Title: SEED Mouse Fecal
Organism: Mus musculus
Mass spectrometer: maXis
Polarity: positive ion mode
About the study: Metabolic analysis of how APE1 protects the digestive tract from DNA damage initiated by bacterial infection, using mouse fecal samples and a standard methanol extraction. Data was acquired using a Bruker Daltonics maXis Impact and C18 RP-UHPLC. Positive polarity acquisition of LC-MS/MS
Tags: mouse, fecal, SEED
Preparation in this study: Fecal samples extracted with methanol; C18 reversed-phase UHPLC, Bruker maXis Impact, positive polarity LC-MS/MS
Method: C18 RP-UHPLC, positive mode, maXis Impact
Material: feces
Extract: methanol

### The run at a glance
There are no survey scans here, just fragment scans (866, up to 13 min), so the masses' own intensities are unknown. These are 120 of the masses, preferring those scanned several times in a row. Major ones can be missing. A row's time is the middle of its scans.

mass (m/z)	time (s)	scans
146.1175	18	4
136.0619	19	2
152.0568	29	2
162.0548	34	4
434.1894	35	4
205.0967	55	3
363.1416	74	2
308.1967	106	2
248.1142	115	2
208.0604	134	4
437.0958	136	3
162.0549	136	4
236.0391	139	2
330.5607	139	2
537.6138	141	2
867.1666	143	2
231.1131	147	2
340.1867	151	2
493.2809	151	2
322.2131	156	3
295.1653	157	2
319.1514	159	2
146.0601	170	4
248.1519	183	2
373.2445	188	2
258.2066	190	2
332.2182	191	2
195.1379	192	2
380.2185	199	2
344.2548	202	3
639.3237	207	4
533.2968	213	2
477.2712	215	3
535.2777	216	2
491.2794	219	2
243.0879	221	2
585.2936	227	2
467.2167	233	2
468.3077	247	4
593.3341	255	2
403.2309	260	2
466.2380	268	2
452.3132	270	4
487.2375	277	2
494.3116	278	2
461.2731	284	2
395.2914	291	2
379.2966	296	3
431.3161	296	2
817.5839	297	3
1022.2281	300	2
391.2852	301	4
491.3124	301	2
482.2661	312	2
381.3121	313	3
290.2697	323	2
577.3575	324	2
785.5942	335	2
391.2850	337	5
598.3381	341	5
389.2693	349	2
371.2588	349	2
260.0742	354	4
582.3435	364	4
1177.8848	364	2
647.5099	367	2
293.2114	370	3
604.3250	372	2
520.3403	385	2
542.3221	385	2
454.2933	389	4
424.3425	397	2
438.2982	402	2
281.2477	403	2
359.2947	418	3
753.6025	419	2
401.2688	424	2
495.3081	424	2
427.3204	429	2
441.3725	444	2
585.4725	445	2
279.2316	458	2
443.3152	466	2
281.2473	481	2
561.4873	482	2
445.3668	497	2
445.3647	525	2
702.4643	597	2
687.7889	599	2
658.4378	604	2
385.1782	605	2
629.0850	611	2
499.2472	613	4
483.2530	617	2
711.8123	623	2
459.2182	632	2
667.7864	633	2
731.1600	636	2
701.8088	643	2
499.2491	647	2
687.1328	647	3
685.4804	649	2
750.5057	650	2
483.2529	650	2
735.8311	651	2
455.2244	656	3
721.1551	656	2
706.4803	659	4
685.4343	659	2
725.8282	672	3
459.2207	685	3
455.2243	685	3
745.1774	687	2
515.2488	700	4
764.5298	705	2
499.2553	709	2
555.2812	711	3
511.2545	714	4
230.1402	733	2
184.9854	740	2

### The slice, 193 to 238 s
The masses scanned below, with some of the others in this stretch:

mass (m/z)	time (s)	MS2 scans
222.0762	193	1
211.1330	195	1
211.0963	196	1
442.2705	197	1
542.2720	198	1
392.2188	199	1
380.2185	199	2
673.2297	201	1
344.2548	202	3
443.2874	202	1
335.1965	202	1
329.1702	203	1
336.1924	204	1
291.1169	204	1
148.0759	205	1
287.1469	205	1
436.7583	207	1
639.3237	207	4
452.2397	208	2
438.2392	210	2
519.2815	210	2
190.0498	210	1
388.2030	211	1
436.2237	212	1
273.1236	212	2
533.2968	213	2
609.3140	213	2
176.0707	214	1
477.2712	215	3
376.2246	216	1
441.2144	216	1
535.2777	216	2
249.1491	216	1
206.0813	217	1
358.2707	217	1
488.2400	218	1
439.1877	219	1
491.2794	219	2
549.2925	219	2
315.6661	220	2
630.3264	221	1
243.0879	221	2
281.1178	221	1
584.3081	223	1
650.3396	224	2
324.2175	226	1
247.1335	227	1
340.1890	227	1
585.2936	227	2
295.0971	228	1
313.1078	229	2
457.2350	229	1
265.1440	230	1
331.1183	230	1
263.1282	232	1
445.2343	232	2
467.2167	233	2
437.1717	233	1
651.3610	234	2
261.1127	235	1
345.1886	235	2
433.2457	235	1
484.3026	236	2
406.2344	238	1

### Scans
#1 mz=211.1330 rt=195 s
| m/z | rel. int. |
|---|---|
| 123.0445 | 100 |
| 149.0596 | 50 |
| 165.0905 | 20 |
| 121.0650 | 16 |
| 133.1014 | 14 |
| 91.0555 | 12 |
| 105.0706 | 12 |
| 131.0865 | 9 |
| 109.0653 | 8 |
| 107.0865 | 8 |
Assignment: C12H19O3+; most likely C12H18O3 as [M+H]+. No structure assigned.
Fragment ions:
- 165.0905 = C10H13O2+ loss of C2H6O
- 149.0596 = C9H9O2+
- 133.1014 = C10H13+ loss of C2H6O3
- 131.0865 = C10H11+
- 123.0445 = C7H7O2+ loss of C5H12O
- 121.0650 = C8H9O+ loss of C4H10O2
- 109.0653 = C7H9O+
- 107.0865 = C8H11+
- 105.0706 = C8H9+

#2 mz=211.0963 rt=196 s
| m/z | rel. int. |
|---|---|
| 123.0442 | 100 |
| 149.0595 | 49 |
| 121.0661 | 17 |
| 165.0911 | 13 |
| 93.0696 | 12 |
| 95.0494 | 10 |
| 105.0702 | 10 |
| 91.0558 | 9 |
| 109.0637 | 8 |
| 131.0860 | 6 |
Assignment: [M+H]+ of C11H14O4; best candidate, uncertain: O=C(O)CCCCc1cc(O)cc(O)c1.
Candidates for C11H14O4 [M+H]+, with the chance of each:
- O=C(O)CCCCc1cc(O)cc(O)c1: 55%
- 5-34DiHydroxyPhenylValeric acid, O=C(O)CCCCc1ccc(O)c(O)c1: 6%
- none of these: 39%
Fragment ions:
- 165.0911 = C10H13O2+ loss of CH2O2
- 149.0595 = C9H9O2+ loss of C2H6O2
- 131.0860 = C10H11+ loss of CH4O4
- 123.0442 = C7H7O2+ loss of C4H8O2
- 105.0702 = C8H9+
- 95.0494 = C6H7O+
- 93.0696 = C7H9+

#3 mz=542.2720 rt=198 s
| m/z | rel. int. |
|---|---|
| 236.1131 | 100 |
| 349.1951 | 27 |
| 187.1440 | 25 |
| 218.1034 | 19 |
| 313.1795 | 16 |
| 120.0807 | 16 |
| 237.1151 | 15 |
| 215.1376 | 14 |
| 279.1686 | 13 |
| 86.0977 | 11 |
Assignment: C25H40N3O10+; most likely C25H39N3O10 as [M+H]+. No structure assigned. Class: Carboxylic acids and derivatives.
Candidates for C25H39N3O10 [M+H]+, with the chance of each:
- CC(C)CC(NC(=O)C(NCC(=O)C(O)C(O)C(O)CO)C(C)O)C(=O)NC(Cc1ccccc1)C(=O)O (in silico): 15%
- CCC(C)C(NC(=O)C(NCC(=O)C(O)C(O)C(O)CO)C(C)O)C(=O)NC(Cc1ccccc1)C(=O)O (in silico): 3%
- none of these: 82%
Fragment ions:
- 313.1795 = C20H25O3+
- 236.1131 = C9H18NO6+
- 218.1034 = C9H16NO5+
- 187.1440 = C9H19N2O2+
- 120.0807 = C8H10N+

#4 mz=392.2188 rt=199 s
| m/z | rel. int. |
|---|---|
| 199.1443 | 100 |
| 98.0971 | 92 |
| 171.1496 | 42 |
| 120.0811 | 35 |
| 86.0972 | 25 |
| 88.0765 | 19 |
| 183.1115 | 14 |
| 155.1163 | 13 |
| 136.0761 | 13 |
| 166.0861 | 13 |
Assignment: Low-mass fragments fit 171.1496 C9H19N2O+, 136.0761 C8H10NO+, 120.0811 C8H10N+, 98.0971 C6H12N+, 88.0765 C4H10NO+, 86.0972 C5H12N+. Possible markers: 120.0811 (phenylalanine immonium), 86.0972 (leucine or isoleucine immonium). No confident formula. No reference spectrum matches.

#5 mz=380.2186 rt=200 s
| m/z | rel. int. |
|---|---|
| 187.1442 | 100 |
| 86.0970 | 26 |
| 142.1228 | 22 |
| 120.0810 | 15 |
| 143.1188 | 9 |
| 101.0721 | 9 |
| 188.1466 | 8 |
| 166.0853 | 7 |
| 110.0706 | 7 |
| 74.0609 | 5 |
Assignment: C19H30N3O5+; most likely C19H29N3O5 as [M+H]+. No structure assigned. Class: Polypeptides.
Candidates for C19H29N3O5 [M+H]+, with the chance of each:
- Thr-Ile-Phe, CCC(C)C(NC(=O)C(N)C(C)O)C(=O)NC(Cc1ccccc1)C(=O)O: 44%
- Thr-Leu-Phe, CC(C)CC(NC(=O)C(N)C(C)O)C(=O)NC(Cc1ccccc1)C(=O)O: 7%
- none of these: 49%
Fragment ions:
- 187.1442 = C9H19N2O2+
- 143.1188 = C7H15N2O+
- 142.1228 = C8H16NO+
- 120.0810 = C8H10N+
- 110.0706 = C5H8N3+
- 86.0970 = C5H12N+
- 74.0609 = C3H8NO+

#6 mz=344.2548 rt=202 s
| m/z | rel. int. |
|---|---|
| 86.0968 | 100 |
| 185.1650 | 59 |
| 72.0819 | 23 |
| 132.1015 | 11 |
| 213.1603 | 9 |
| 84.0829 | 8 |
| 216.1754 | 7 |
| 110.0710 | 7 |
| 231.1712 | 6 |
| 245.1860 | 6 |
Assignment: C17H34N3O4+; most likely C17H33N3O4 as [M+H]+. No structure assigned. Class: Polypeptides.
Candidates for C17H33N3O4 [M+H]+, with the chance of each:
- Val-Ile-Ile, CCC(C)C(NC(=O)C(NC(=O)C(N)C(C)C)C(C)CC)C(=O)O: 6%
- Val-Ile-Leu, CCC(C)C(NC(=O)C(N)C(C)C)C(=O)NC(CC(C)C)C(=O)O: 4%
- Val-Leu-Ile, CCC(C)C(NC(=O)C(CC(C)C)NC(=O)C(N)C(C)C)C(=O)O: 3%
- none of these: 87%
Fragment ions:
- 245.1860 = C12H25N2O3+ loss of C5H9NO
- 231.1712 = C11H23N2O3+
- 216.1754 = C15H22N+
- 213.1603 = C11H21N2O2+
- 185.1650 = C10H21N2O+
- 132.1015 = C6H14NO2+
- 110.0710 = C5H8N3+
- 86.0968 = C5H12N+

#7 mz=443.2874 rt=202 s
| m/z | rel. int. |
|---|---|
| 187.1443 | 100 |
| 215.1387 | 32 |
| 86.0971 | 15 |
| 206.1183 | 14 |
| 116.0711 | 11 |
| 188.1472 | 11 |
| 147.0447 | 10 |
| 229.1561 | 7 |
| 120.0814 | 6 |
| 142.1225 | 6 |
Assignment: Tentative composition C21H39N4O6+.
Fragment ions:
- 215.1387 = C10H19N2O3+
- 206.1183 = C12H16NO2+
- 187.1443 = C9H19N2O2+
- 147.0447 = C9H7O2+
- 142.1225 = C8H16NO+
- 120.0814 = C8H10N+
- 116.0711 = C5H10NO2+
- 86.0971 = C5H12N+

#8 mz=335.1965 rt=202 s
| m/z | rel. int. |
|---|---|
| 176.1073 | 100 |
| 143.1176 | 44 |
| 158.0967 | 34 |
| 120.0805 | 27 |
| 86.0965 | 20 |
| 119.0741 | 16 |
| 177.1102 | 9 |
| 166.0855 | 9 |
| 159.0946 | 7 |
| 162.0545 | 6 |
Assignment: C18H27N2O4+; most likely C18H26N2O4 as [M+H]+. No structure assigned.
Fragment ions:
- 176.1073 = C11H14NO+
- 166.0855 = C9H12NO2+
- 162.0545 = C9H8NO2+
- 158.0967 = C11H12N+
- 143.1176 = C7H15N2O+
- 120.0805 = C8H10N+
- 119.0741 = C8H9N+•
- 86.0965 = C5H12N+

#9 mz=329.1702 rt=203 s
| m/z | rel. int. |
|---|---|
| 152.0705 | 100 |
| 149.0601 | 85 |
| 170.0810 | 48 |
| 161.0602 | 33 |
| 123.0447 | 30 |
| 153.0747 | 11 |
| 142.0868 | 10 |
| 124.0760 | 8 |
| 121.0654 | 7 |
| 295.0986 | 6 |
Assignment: Low-mass fragments fit 142.0868 C7H12NO2+, 124.0760 C7H10NO+, 123.0447 C7H7O2+, 121.0654 C8H9O+. Tentative formulas, best first: C15H25N2O6+ 0.22. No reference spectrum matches.

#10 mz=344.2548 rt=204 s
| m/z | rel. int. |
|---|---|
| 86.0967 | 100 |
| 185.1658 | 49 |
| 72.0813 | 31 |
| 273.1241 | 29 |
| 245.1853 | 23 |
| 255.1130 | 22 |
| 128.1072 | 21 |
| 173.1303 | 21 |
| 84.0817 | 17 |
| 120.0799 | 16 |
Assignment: The ion is C17H34N3O4+.
Candidates for C17H33N3O4 [M+H]+, with the chance of each:
- Leu-Val-Ile, CCC(C)C(NC(=O)C(NC(=O)C(N)CC(C)C)C(C)C)C(=O)O: 10%
- Val-Ile-Leu, CCC(C)C(NC(=O)C(N)C(C)C)C(=O)NC(CC(C)C)C(=O)O: 4%
- Val-Ile-Ile, CCC(C)C(NC(=O)C(NC(=O)C(N)C(C)C)C(C)CC)C(=O)O: 4%
- CCCC(N)C(=O)NC(C(=O)NC(C(=O)O)C(C)CC)C(C)CC (in silico): 4%
- none of these: 78%
Fragment ions:
- 245.1853 = C12H25N2O3+ loss of C5H9NO
- 185.1658 = C10H21N2O+
- 128.1072 = C7H14NO+
- 86.0967 = C5H12N+
- 84.0817 = C5H10N+
- 72.0813 = C4H10N+

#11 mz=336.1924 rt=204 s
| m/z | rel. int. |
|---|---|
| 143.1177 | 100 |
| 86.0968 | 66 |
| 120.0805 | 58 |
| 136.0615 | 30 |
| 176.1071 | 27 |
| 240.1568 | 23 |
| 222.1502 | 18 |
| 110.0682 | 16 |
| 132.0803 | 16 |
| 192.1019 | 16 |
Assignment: [M+H]+ of C17H25N3O4; a weak lead is Gly-Leu-Phe, CC(C)CC(NC(=O)CN)C(=O)NC(Cc1ccccc1)C(=O)O or something close to it.
Candidates for C17H25N3O4 [M+H]+, with the chance of each:
- Gly-Leu-Phe, CC(C)CC(NC(=O)CN)C(=O)NC(Cc1ccccc1)C(=O)O: 23%
- Leu-Gly-Phe, CC(C)CC(N)C(=O)NCC(=O)NC(Cc1ccccc1)C(=O)O: 17%
- Gly-Ile-Phe, CCC(C)C(NC(=O)CN)C(=O)NC(Cc1ccccc1)C(=O)O: 6%
- none of these: 54%
Fragment ions:
- 222.1502 = C13H20NO2+
- 192.1019 = C11H14NO2+
- 176.1071 = C11H14NO+
- 143.1177 = C7H15N2O+
- 136.0615 = C4H10NO4+
- 132.0803 = C9H10N+
- 120.0805 = C8H10N+
- 86.0968 = C5H12N+

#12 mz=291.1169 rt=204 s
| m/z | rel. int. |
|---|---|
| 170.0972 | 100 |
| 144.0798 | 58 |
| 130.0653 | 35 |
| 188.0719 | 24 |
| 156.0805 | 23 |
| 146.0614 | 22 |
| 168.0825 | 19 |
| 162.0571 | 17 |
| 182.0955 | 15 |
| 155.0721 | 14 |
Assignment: Low-mass fragments fit 170.0972 C12H12N+, 156.0805 C11H10N+, 130.0653 C9H8N+. Possible markers: 130.0653 (indole methylene). No confident formula. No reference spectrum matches.

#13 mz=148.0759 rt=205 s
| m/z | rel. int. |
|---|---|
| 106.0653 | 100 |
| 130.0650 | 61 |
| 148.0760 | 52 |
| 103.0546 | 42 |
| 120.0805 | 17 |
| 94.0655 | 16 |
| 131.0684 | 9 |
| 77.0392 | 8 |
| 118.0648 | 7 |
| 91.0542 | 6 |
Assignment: Likely O=C1CCc2ccccc2N1 (C9H9NO, [M+H]+). Class: Quinolines and derivatives.
Candidates for C9H9NO [M+H]+, with the chance of each:
- O=C1CCc2ccccc2N1: 82%
- none of these: 18%
Fragment ions:
- 148.0760 = precursor
- 130.0650 = C9H8N+ loss of H2O
- 120.0805 = C8H10N+ loss of CO
- 118.0648 = C8H8N+ loss of CH2O
- 106.0653 = C7H8N+ loss of C2H2O
- 103.0546 = C8H7+ loss of CH3NO
- 94.0655 = C6H8N+ loss of C3H2O
- 91.0542 = C7H7+ benzyl/tropylium
- 77.0392 = C6H5+ phenyl

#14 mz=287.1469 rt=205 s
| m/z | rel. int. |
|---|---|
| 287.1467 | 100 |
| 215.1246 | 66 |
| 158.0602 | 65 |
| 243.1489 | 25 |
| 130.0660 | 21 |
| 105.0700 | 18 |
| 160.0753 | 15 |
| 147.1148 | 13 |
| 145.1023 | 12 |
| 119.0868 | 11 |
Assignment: Tentative composition C12H24NaO6+. This scan alone may not settle the call.

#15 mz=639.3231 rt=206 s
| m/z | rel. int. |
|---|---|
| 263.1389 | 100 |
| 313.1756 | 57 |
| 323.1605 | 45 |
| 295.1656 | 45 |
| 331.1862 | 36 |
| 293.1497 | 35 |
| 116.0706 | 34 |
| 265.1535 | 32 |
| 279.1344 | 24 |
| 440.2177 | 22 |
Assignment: Tentative composition C30H47N4O11+.
Candidates for C30H46N4O11 [M+H]+, with the chance of each:
- CC(C)CC(NC(=O)C(NCC(=O)C(O)C(O)C(O)CO)C(C)O)C(=O)NC(Cc1ccccc1)C(=O)N1CCCC1C(=O)O (in silico): 14%
- none of these: 86%
Fragment ions:
- 331.1862 = C15H27N2O6+
- 323.1605 = C16H23N2O5+
- 313.1756 = C15H25N2O5+
- 295.1656 = C15H23N2O4+
- 293.1497 = C15H21N2O4+
- 279.1344 = C14H19N2O4+
- 263.1389 = C14H19N2O3+
- 116.0706 = C5H10NO2+

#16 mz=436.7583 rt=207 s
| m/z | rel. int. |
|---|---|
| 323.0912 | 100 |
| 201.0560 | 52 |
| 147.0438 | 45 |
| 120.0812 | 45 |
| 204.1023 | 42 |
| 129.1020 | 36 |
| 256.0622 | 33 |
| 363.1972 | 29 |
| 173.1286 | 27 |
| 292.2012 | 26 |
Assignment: Low-mass fragments fit 120.0812 C8H10N+. Possible markers: 120.0812 (phenylalanine immonium). No confident formula. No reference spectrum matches.

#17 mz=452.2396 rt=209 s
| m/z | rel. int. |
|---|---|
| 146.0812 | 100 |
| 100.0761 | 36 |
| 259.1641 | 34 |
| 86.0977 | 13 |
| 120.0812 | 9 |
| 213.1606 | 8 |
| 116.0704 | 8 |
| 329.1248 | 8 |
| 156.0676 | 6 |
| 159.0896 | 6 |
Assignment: C22H34N3O7+; most likely C22H33N3O7 as [M+H]+. No structure assigned. Class: Carboxylic acids and derivatives.
Fragment ions:
- 213.1606 = C11H21N2O2+
- 146.0812 = C6H12NO3+
- 120.0812 = C8H10N+
- 116.0704 = C5H10NO2+
- 100.0761 = C5H10NO+

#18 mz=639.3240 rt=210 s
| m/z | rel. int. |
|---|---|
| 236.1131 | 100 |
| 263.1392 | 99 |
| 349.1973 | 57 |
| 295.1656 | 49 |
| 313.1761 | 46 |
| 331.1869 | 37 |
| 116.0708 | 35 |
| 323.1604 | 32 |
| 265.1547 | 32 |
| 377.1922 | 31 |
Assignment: C30H47N4O11+; most likely C30H46N4O11 as [M+H]+. No structure assigned. Class: Carboxylic acids and derivatives.
Candidates for C30H46N4O11 [M+H]+, with the chance of each:
- CC(C)CC(NC(=O)C(NCC(=O)C(O)C(O)C(O)CO)C(C)O)C(=O)NC(Cc1ccccc1)C(=O)N1CCCC1C(=O)O (in silico): 9%
- CCC(C)C(NC(=O)C(NCC(=O)C(O)C(O)C(O)CO)C(C)O)C(=O)NC(Cc1ccccc1)C(=O)N1CCCC1C(=O)O (in silico): 9%
- none of these: 82%
Fragment ions:
- 377.1922 = C16H29N2O8+
- 349.1973 = C15H29N2O7+
- 331.1869 = C15H27N2O6+
- 323.1604 = C16H23N2O5+
- 313.1761 = C15H25N2O5+
- 295.1656 = C15H23N2O4+
- 265.1547 = C14H21N2O3+
- 263.1392 = C14H19N2O3+
- 236.1131 = C9H18NO6+
- 116.0708 = C5H10NO2+

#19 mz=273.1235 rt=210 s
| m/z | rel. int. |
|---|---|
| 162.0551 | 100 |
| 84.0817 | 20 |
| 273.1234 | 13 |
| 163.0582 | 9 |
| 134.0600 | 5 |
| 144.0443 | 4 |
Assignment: Formula only (level 4): C15H16N2O3, [M+H]+.
Fragment ions:
- 273.1234 = precursor
- 162.0551 = C9H8NO2+
- 134.0600 = C8H8NO+
- 84.0817 = C5H10N+

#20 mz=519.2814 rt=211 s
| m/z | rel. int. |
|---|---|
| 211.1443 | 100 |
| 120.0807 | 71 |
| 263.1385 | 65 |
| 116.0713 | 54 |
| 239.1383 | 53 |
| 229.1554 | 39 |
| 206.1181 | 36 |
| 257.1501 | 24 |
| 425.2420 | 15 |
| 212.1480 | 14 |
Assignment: C26H39N4O7+; most likely C26H38N4O7 as [M+H]+. No structure assigned. Class: Carboxylic acids and derivatives.
Fragment ions:
- 263.1385 = C14H19N2O3+
- 257.1501 = C12H21N2O4+
- 239.1383 = C12H19N2O3+
- 229.1554 = C11H21N2O3+
- 211.1443 = C11H19N2O2+
- 206.1181 = C12H16NO2+
- 120.0807 = C8H10N+
- 116.0713 = C5H10NO2+

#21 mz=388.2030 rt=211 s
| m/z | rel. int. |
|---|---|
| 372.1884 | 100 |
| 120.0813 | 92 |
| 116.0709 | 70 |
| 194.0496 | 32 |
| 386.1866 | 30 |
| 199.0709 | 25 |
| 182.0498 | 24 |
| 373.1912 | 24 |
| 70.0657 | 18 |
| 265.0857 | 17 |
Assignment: Low-mass fragments fit 120.0813 C8H10N+, 116.0709 C5H10NO2+, 70.0657 C4H8N+. Possible markers: 120.0813 (phenylalanine immonium), 70.0657 (proline immonium). No confident formula. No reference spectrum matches.

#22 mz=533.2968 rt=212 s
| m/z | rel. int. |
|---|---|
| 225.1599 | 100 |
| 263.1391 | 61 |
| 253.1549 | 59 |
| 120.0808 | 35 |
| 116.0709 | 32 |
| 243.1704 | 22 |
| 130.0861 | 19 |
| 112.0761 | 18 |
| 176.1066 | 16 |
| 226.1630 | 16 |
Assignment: C27H41N4O7+; most likely C27H40N4O7 as [M+H]+. No structure assigned.
Fragment ions:
- 263.1391 = C14H19N2O3+
- 253.1549 = C13H21N2O3+
- 243.1704 = C12H23N2O3+
- 225.1599 = C12H21N2O2+
- 176.1066 = C11H14NO+
- 130.0861 = C6H12NO2+
- 120.0808 = C8H10N+
- 116.0709 = C5H10NO2+
- 112.0761 = C6H10NO+

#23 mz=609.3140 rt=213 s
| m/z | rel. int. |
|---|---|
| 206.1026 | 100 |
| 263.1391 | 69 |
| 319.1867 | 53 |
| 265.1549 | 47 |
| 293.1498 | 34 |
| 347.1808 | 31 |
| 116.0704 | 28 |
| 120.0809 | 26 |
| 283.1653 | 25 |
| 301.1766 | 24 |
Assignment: C29H45N4O10+; most likely C29H44N4O10 as [M+H]+. No structure assigned. Class: Carboxylic acids and derivatives.
Fragment ions:
- 347.1808 = C15H27N2O7+
- 319.1867 = C14H27N2O6+
- 301.1766 = C14H25N2O5+
- 293.1498 = C15H21N2O4+
- 283.1653 = C14H23N2O4+
- 265.1549 = C14H21N2O3+
- 263.1391 = C14H19N2O3+
- 206.1026 = C8H16NO5+
- 120.0809 = C8H10N+
- 116.0704 = C5H10NO2+

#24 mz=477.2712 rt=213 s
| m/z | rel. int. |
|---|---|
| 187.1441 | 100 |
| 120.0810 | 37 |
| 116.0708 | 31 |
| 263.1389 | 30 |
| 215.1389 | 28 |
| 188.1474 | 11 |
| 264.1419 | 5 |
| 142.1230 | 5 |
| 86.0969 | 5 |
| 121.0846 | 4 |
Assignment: C24H37N4O6+; most likely C24H36N4O6 as [M+H]+. No structure assigned. Class: Polypeptides.
Candidates for C24H36N4O6 [M+H]+, with the chance of each:
- CCC(C)C(NC(=O)C(N)C(C)O)C(=O)NC(Cc1ccccc1)C(=O)N1CCCC1C(=O)O (in silico): 13%
- CC(C)CC(NC(=O)C(N)C(C)O)C(=O)NC(Cc1ccccc1)C(=O)N1CCCC1C(=O)O (in silico): 8%
- none of these: 79%
Fragment ions:
- 263.1389 = C14H19N2O3+
- 215.1389 = C10H19N2O3+
- 187.1441 = C9H19N2O2+
- 142.1230 = C8H16NO+
- 120.0810 = C8H10N+
- 116.0708 = C5H10NO2+
- 86.0969 = C5H12N+

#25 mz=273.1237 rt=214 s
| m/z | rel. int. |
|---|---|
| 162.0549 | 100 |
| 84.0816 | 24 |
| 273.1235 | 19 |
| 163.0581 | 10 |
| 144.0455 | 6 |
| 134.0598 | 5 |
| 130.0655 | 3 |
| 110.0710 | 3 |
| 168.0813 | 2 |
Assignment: Tentative formulas, best first: C15H17N2O3+ 0.78. Top candidate: [M+H]+ of C15H16N2O3. Under C15H17N2O3+: peaks explained: 162.0549 C9H8NO2+, 144.0455 C9H6NO+, 134.0598 C8H8NO+, 84.0816 C5H10N+. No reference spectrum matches.

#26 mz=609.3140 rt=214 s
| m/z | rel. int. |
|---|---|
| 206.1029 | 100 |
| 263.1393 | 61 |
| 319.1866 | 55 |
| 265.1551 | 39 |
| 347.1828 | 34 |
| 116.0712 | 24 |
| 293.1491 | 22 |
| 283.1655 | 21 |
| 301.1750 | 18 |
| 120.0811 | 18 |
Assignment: C29H45N4O10+; most likely C29H44N4O10 as [M+H]+. No structure assigned. This scan alone may not settle the call.
Fragment ions:
- 347.1828 = C15H27N2O7+
- 319.1866 = C14H27N2O6+
- 301.1750 = C14H25N2O5+
- 293.1491 = C15H21N2O4+
- 283.1655 = C14H23N2O4+
- 265.1551 = C14H21N2O3+
- 263.1393 = C14H19N2O3+
- 206.1029 = C8H16NO5+
- 120.0811 = C8H10N+
- 116.0712 = C5H10NO2+

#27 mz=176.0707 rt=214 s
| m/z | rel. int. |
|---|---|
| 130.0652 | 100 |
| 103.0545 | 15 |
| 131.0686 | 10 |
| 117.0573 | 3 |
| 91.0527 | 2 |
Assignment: Likely Indole-3-acetic acid, O=C(O)Cc1c[nH]c2ccccc12 (C10H9NO2, [M+H]+). Class: Indoles and derivatives.
Candidates for C10H9NO2 [M+H]+, with the chance of each:
- Indole-3-acetic acid, O=C(O)Cc1c[nH]c2ccccc12: 71%
- none of these: 29%
Fragment ions:
- 130.0652 = C9H8N+ indolylmethyl (quinolinium)
- 103.0545 = C8H7+ loss of C2H3NO2

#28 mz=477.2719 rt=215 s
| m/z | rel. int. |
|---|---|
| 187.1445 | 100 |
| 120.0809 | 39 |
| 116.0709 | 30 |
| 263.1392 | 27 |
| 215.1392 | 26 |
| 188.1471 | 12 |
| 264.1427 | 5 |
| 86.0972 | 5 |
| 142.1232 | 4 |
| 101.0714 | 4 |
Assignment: C24H37N4O6+; most likely C24H36N4O6 as [M+H]+. No structure assigned. Class: Polypeptides.
Candidates for C24H36N4O6 [M+H]+, with the chance of each:
- CCC(C)C(NC(=O)C(N)C(C)O)C(=O)NC(Cc1ccccc1)C(=O)N1CCCC1C(=O)O (in silico): 13%
- CC(C)CC(NC(=O)C(N)C(C)O)C(=O)NC(Cc1ccccc1)C(=O)N1CCCC1C(=O)O (in silico): 8%
- none of these: 79%
Fragment ions:
- 263.1392 = C14H19N2O3+
- 215.1392 = C10H19N2O3+
- 187.1445 = C9H19N2O2+
- 142.1232 = C8H16NO+
- 120.0809 = C8H10N+
- 116.0709 = C5H10NO2+
- 101.0714 = C4H9N2O+
- 86.0972 = C5H12N+

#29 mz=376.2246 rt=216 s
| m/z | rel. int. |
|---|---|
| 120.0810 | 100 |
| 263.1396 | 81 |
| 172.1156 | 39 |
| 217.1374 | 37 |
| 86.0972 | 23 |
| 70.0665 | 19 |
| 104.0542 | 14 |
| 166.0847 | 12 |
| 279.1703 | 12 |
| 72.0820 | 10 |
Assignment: Tentative composition C17H34N3O4S+. This scan alone may not settle the call.
Fragment ions:
- 279.1703 = C15H23N2O3+
- 217.1374 = C10H21N2OS+
- 172.1156 = C9H18NS+
- 120.0810 = C8H10N+
- 86.0972 = C5H12N+

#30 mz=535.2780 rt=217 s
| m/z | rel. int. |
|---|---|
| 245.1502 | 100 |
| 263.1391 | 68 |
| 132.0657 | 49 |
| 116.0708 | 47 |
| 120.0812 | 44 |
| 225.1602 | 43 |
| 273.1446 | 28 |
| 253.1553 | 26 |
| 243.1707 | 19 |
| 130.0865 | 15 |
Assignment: C26H39N4O8+; most likely C26H38N4O8 as [M+H]+. No structure assigned. Class: Polypeptides.
Fragment ions:
- 273.1446 = C12H21N2O5+
- 263.1391 = C14H19N2O3+
- 253.1553 = C13H21N2O3+
- 245.1502 = C11H21N2O4+
- 243.1707 = C12H23N2O3+
- 225.1602 = C12H21N2O2+
- 132.0657 = C5H10NO3+
- 130.0865 = C6H12NO2+
- 120.0812 = C8H10N+
- 116.0708 = C5H10NO2+

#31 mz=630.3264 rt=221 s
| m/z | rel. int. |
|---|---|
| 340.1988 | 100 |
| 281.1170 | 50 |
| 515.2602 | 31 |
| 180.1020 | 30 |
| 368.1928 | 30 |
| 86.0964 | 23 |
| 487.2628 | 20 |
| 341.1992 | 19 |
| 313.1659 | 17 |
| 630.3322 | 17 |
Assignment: Low-mass fragments fit 86.0964 C5H12N+. Possible markers: 86.0964 (leucine or isoleucine immonium). No confident formula. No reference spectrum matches.

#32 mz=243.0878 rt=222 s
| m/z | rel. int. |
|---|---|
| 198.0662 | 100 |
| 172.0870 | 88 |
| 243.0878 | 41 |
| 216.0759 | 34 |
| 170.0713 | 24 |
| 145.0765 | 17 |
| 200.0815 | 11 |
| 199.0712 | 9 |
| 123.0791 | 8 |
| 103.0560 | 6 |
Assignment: C12H10N4O2, seen as [M+H]+; assigned to lumichrome, Cc1cc2nc3[nH]c(=O)[nH]c(=O)c3nc2cc1C. Class: Pteridines and derivatives.
Candidates for C12H10N4O2 [M+H]+, with the chance of each:
- lumichrome, Cc1cc2nc3[nH]c(=O)[nH]c(=O)c3nc2cc1C: 91%
- none of these: 9%
Fragment ions:
- 243.0878 = precursor
- 200.0815 = C11H10N3O+ loss of HNCO
- 198.0662 = C11H8N3O+ loss of CH3NO
- 172.0870 = C10H10N3+ loss of C2HNO2
- 170.0713 = C10H8N3+ loss of C2H3NO2
- 145.0765 = C9H9N2+ loss of C3H2N2O2

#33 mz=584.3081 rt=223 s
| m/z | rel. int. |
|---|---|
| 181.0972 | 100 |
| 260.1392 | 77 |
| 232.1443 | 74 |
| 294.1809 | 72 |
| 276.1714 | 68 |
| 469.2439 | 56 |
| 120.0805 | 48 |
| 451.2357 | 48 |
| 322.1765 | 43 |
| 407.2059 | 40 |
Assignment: Tentative composition C30H42N5O7+.
Fragment ions:
- 469.2439 = C25H33N4O5+
- 407.2059 = C22H31O7+
- 322.1765 = C16H24N3O4+
- 294.1809 = C15H24N3O3+
- 276.1714 = C15H22N3O2+
- 260.1392 = C14H18N3O2+
- 232.1443 = C13H18N3O+
- 181.0972 = C9H13N2O2+
- 120.0805 = C8H10N+

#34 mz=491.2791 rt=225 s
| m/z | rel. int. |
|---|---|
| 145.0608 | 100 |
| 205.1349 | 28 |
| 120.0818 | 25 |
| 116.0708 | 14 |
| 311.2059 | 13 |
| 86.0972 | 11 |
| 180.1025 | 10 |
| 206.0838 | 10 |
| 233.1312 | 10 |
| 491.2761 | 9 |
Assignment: Low-mass fragments fit 145.0608 C5H9N2O3+, 116.0708 C5H10NO2+, 86.0972 C5H12N+. No confident formula. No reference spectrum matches.

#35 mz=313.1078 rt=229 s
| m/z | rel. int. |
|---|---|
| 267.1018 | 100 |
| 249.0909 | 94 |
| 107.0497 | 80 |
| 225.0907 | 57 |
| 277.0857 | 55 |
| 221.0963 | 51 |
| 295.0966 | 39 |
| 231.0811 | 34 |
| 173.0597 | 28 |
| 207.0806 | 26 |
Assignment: The ion is C18H17O5+.
Fragment ions:
- 295.0966 = C18H15O4+ loss of H2O
- 277.0857 = C18H13O3+ loss of 2 H2O
- 267.1018 = C17H15O3+ loss of CH2O2
- 249.0909 = C17H13O2+ loss of CH2O2 + H2O
- 231.0811 = C17H11O+
- 225.0907 = C15H13O2+ loss of C3H4O3
- 221.0963 = C16H13O+ loss of C2H4O4
- 207.0806 = C15H11O+
- 173.0597 = C11H9O2+
- 107.0497 = C7H7O+

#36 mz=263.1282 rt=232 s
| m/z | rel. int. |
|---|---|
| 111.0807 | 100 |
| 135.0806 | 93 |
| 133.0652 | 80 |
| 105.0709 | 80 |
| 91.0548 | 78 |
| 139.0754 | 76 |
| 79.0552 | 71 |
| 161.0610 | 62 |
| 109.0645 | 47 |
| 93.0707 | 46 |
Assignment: C15H19O4+; most likely C15H18O4 as [M+H]+. No structure assigned.
Fragment ions:
- 139.0754 = C8H11O2+
- 135.0806 = C9H11O+
- 133.0652 = C9H9O+
- 111.0807 = C7H11O+
- 109.0645 = C7H9O+
- 105.0709 = C8H9+
- 93.0707 = C7H9+
- 91.0548 = C7H7+
- 79.0552 = C6H7+

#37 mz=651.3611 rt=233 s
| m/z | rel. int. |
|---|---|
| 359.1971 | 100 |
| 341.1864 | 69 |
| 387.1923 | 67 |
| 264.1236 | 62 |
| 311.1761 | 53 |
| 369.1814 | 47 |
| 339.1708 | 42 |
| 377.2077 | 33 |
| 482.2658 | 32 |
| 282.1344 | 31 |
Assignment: C32H51N4O10+; most likely C32H50N4O10 as [M+H]+. No structure assigned. Class: Carboxylic acids and derivatives.
Candidates for C32H50N4O10 [M+H]+, with the chance of each:
- CC(C)CC(NC(=O)C(Cc1ccccc1)NCC(=O)C(O)C(O)C(O)CO)C(=O)NC(CC(C)C)C(=O)N1CCCC1C(=O)O (in silico): 18%
- none of these: 82%
Fragment ions:
- 482.2658 = C29H38O6+•
- 387.1923 = C21H27N2O5+
- 377.2077 = C20H29N2O5+
- 369.1814 = C21H25N2O4+
- 359.1971 = C20H27N2O4+
- 341.1864 = C20H25N2O3+
- 339.1708 = C20H23N2O3+
- 311.1761 = C19H23N2O2+
- 282.1344 = C14H20NO5+
- 264.1236 = C14H18NO4+

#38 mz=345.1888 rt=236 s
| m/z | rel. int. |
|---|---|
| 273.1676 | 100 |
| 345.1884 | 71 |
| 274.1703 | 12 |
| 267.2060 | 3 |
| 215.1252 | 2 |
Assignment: C15H30NaO7+; most likely C15H30O7 as [M+Na]+. No structure assigned.
Candidates for C15H30O7 [M+Na]+, with the chance of each:
- CC(O)COC(C)COC(C)COC(C)COCCC(=O)O: 22%
- CC(O)COC(C)COC(C)COC(C)COC(C)C(=O)O (in silico): 12%
- CCCCOCCOCCOCCOCCOCCC(=O)O: 7%
- none of these: 59%
Fragment ions:
- 345.1884 = precursor
- 273.1676 = C12H26NaO5+ loss of C3H4O2

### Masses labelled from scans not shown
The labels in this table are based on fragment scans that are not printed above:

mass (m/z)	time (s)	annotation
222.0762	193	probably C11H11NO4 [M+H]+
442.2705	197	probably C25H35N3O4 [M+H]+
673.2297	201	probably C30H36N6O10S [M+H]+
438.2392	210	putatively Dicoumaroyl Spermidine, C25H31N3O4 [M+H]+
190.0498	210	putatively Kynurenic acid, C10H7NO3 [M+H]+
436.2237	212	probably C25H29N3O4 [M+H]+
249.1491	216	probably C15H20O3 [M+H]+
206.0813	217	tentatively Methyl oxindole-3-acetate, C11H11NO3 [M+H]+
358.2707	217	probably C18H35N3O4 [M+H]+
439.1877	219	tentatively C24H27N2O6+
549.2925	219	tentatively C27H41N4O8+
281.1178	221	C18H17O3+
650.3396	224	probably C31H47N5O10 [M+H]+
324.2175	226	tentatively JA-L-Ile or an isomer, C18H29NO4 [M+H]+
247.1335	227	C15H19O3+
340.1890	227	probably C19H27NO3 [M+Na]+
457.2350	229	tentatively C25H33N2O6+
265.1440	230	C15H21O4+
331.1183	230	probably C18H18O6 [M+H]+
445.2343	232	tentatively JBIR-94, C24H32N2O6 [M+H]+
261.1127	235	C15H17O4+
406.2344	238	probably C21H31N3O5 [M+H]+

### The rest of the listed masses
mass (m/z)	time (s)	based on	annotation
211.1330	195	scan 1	probably C12H18O3 [M+H]+
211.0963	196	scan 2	tentatively O=C(O)CCCCc1cc(O)cc(O)c1, C11H14O4 [M+H]+
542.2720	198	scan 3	probably C25H39N3O10 [M+H]+
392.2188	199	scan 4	unknown
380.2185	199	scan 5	probably C19H29N3O5 [M+H]+
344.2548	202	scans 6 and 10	probably C17H33N3O4 [M+H]+
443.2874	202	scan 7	tentatively C21H39N4O6+
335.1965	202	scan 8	probably C18H26N2O4 [M+H]+
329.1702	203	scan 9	unknown
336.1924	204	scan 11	tentatively Gly-Leu-Phe or an isomer, C17H25N3O4 [M+H]+
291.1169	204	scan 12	unknown
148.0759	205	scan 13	likely O=C1CCc2ccccc2N1, C9H9NO [M+H]+
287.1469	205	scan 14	tentatively C12H24NaO6+
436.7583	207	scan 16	unknown
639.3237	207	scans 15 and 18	probably C30H46N4O11 [M+H]+
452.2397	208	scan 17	probably C22H33N3O7 [M+H]+
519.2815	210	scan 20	probably C26H38N4O7 [M+H]+
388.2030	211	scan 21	unknown
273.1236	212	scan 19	probably C15H16N2O3 [M+H]+
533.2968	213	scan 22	probably C27H40N4O7 [M+H]+
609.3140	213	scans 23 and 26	probably C29H44N4O10 [M+H]+
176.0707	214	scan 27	likely Indole-3-acetic acid, C10H9NO2 [M+H]+
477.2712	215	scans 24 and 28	probably C24H36N4O6 [M+H]+
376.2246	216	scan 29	tentatively C17H34N3O4S+
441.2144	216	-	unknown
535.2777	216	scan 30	probably C26H38N4O8 [M+H]+
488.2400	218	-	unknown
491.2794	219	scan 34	unknown
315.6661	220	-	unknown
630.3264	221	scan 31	unknown
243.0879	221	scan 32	lumichrome, C12H10N4O2 [M+H]+
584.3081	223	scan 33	tentatively C30H42N5O7+
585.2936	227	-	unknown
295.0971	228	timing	probably [M+H-2H2O]+ of the molecule that gives 331.1183 (C18H18O6)
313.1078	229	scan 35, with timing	probably [M+H-H2O]+ of the molecule that gives 331.1183 (C18H18O6)
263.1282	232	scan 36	probably C15H18O4 [M+H]+
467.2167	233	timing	probably [M+Na]+ of the molecule that gives 445.2343 (tentatively JBIR-94)
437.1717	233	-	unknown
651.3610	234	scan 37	probably C32H50N4O10 [M+H]+
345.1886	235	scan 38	probably C15H30O7 [M+Na]+
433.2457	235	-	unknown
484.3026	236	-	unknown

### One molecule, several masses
- At 230 s, 3 masses probably come from one molecule, C18H18O6: 331.1183 [M+H]+, 313.1078 [M+H-H2O]+ and 295.0971 [M+H-2H2O]+.
- At 232 s, 2 masses probably come from one molecule, tentatively JBIR-94 (C24H32N2O6): 445.2343 [M+H]+ and 467.2167 [M+Na]+.